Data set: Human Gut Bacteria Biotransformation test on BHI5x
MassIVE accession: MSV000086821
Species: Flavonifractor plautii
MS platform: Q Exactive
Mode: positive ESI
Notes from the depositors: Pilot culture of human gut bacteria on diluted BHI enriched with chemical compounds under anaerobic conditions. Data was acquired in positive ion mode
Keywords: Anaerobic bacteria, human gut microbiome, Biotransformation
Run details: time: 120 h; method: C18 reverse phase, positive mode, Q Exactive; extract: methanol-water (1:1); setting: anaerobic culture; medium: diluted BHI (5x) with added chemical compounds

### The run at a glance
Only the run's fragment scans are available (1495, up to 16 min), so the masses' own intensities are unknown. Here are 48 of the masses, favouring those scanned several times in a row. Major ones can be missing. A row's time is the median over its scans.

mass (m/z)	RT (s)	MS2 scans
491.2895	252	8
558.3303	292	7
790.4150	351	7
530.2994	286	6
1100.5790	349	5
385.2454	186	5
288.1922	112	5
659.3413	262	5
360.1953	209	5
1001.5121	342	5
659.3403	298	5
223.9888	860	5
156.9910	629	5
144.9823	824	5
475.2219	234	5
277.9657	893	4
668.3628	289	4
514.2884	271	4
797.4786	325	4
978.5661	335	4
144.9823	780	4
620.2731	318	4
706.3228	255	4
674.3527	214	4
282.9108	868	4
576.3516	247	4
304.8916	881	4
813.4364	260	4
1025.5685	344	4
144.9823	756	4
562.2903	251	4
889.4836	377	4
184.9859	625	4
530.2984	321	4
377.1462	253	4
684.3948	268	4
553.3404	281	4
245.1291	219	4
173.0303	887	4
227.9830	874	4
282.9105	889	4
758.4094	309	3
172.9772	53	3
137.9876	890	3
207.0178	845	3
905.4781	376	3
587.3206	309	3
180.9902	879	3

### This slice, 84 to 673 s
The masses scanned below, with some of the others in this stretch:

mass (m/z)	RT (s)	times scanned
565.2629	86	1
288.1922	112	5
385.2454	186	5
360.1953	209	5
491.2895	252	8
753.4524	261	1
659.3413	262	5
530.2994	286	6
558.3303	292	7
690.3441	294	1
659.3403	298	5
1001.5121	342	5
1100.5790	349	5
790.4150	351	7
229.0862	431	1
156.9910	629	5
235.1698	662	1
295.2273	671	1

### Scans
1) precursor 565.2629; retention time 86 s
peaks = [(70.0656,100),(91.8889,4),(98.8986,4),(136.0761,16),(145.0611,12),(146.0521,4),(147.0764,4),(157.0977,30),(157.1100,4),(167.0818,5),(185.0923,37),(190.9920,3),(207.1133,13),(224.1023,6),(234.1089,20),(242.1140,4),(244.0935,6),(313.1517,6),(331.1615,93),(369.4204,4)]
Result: Ion C25H37N6O9+, likely [M+H]+ of C25H36N6O9; structure open.
Peaks: 70.0656 = C4H8N+ | 136.0761 = C8H10NO+ | 145.0611 = C5H9N2O3+ | 147.0764 = C5H11N2O3+ | 157.0977 = C7H13N2O2+ | 167.0818 = C8H11N2O2+ | 185.0923 = C8H13N2O3+ | 207.1133 = C11H15N2O2+ | 234.1089 = C8H16N3O5+ | 242.1140 = C10H16N3O4+ | 244.0935 = C9H14N3O5+ | 313.1517 = C13H21N4O5+ | 331.1615 = C13H23N4O6+
Ranked candidates for C25H36N6O9 [M+H]+: CC(N)C(=O)NC(Cc1ccc(O)cc1)C(=O)N1CCCC1C(=O)NC(CO)C(=O)NCC(=O)NC(C)C(=O)O (in silico), p=0.17 | other, p=0.83

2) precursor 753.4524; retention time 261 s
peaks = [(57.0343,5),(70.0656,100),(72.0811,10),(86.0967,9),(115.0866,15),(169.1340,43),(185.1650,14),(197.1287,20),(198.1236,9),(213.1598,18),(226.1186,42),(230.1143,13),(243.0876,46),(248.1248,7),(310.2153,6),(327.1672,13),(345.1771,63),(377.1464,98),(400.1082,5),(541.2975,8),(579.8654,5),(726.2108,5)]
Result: Ion C35H61N8O10+, likely [M+H]+ of C35H60N8O10; structure open.
Peaks: 57.0343 = C3H5O+ | 70.0656 = C4H8N+ | 72.0811 = C4H10N+ | 86.0967 = C5H12N+ | 115.0866 = C5H11N2O+ | 169.1340 = C9H17N2O+ | 185.1650 = C10H21N2O+ | 197.1287 = C10H17N2O2+ | 198.1236 = C9H16N3O2+ | 213.1598 = C11H21N2O2+ | 226.1186 = C10H16N3O3+ | 248.1248 = C9H18N3O5+ | 400.1082 = C26H14N3O2+ | 541.2975 = C24H41N6O8+

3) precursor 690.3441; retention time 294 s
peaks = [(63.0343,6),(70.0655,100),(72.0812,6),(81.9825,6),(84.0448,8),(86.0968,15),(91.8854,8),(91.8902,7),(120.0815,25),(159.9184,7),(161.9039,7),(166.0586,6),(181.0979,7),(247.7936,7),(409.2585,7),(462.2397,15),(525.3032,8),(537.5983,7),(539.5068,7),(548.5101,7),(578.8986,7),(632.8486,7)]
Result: Ion C30H49N7NaO10+, likely [M+Na]+ of C30H49N7O10; structure open. This ion alone may not settle the call.
Peaks: 70.0655 = C4H8N+ | 72.0812 = C4H10N+ | 84.0448 = C4H6NO+ | 86.0968 = C5H12N+ | 120.0815 = C8H10N+ | 166.0586 = C5H9N3NaO2+ | 181.0979 = C9H13N2O2+ | 462.2397 = C27H32N3O4+

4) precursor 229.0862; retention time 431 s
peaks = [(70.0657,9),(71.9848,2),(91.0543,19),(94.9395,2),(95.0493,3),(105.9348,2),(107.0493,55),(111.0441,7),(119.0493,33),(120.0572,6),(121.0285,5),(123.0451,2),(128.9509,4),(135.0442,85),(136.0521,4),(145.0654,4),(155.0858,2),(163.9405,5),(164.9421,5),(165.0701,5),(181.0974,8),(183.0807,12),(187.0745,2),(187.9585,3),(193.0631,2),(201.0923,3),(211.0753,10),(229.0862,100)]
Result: Neutral formula C14H12O3 ([M+H]+); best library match Resveratrol, SMILES Oc1ccc(C=Cc2cc(O)cc(O)c2)cc1.
Peaks: 91.0543 = C7H7+ benzyl/tropylium | 95.0493 = C6H7O+ | 107.0493 = C7H7O+ | 111.0441 = C6H7O2+ | 119.0493 = C8H7O+ | 121.0285 = C7H5O2+ | 123.0451 = C7H7O2+ | 135.0442 = C8H7O2+ | 145.0654 = C10H9O+ | 155.0858 = C12H11+ | 165.0701 = C13H9+ | 183.0807 = C13H11O+ | 211.0753 = C14H11O2+ | 229.0862 = C14H13O3+ precursor

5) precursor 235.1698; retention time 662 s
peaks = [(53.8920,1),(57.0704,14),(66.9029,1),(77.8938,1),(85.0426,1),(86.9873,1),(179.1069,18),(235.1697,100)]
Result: Ion C15H23O2+, likely [M+H]+ of C15H22O2; structure open.
Peaks: 57.0704 = C4H9+ | 179.1069 = C11H15O2+ | 235.1697 = C15H23O2+ precursor
Ranked candidates for C15H22O2 [M+H]+: 3,5-Ditert-butyl-4-hydroxybenzaldehyde, CC(C)(C)c1cc(C=O)cc(C(C)(C)C)c1O, p=0.46 | 3,5-Di-tert-butylsalicylaldehyde, CC(C)(C)c1cc(C=O)c(O)c(C(C)(C)C)c1, p=0.08 | 1-(4-butoxyphenyl)pentan-1-one, CCCCOc1ccc(C(=O)CCCC)cc1, p=0.04 | other, p=0.42

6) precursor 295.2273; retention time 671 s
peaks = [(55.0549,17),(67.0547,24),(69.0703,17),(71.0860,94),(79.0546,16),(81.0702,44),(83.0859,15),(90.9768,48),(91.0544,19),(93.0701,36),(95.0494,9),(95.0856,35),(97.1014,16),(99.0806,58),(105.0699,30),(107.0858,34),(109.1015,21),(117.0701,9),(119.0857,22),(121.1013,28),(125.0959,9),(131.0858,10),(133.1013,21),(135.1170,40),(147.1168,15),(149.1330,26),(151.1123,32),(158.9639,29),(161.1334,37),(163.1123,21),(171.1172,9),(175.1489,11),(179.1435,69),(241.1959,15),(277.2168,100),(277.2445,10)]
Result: FA 18:3;O, C18H30O3, [M+H]+ (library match). The places of the oxygens and of any double bond are not determined.
Peaks: 55.0549 = C4H7+ | 67.0547 = C5H7+ | 69.0703 = C5H9+ | 71.0860 = C5H11+ | 79.0546 = C6H7+ | 81.0702 = C6H9+ | 83.0859 = C6H11+ | 91.0544 = C7H7+ | 93.0701 = C7H9+ | 95.0494 = C6H7O+ | 95.0856 = C7H11+ | 97.1014 = C7H13+ | 99.0806 = C6H11O+ | 105.0699 = C8H9+ | 107.0858 = C8H11+ | 109.1015 = C8H13+ | 119.0857 = C9H11+ | 121.1013 = C9H13+ | 131.0858 = C10H11+ | 133.1013 = C10H13+ | 135.1170 = C10H15+ | 147.1168 = C11H15+ | 149.1330 = C11H17+ | 151.1123 = C10H15O+ | 161.1334 = C12H17+ | 163.1123 = C11H15O+ | 175.1489 = C13H19+ | 179.1435 = C12H19O+ | 241.1959 = C18H25+ | 277.2168 = C18H29O2+

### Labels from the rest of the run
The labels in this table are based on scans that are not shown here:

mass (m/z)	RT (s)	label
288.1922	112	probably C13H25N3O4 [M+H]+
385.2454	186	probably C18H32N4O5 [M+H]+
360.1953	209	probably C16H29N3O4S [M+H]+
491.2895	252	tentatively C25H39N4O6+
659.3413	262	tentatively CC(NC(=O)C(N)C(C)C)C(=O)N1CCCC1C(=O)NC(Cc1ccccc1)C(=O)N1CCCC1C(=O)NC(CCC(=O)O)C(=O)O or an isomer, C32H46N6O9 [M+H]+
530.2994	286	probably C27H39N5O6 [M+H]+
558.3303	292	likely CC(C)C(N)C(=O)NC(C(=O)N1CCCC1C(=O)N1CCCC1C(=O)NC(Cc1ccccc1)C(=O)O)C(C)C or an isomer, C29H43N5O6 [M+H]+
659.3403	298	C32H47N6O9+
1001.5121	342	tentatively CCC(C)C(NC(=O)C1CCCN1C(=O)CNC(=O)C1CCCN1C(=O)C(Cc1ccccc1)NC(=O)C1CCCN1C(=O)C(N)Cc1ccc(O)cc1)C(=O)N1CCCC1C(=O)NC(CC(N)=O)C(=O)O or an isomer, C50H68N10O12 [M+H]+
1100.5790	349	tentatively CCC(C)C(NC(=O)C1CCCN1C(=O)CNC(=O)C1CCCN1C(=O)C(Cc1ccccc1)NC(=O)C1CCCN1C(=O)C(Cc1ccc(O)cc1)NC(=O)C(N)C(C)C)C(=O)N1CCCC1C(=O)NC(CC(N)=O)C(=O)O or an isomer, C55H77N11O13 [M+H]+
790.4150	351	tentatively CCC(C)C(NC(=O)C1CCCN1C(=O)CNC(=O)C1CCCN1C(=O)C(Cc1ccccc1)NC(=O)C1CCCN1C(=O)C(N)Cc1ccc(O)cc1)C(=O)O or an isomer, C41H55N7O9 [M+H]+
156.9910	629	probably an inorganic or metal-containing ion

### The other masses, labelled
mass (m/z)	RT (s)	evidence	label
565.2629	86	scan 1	probably C25H36N6O9 [M+H]+
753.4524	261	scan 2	probably C35H60N8O10 [M+H]+
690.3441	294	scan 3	probably C30H49N7O10 [M+Na]+
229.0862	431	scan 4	putatively Resveratrol, C14H12O3 [M+H]+
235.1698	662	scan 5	probably C15H22O2 [M+H]+
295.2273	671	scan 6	putatively FA 18:3;O, C18H30O3 [M+H]+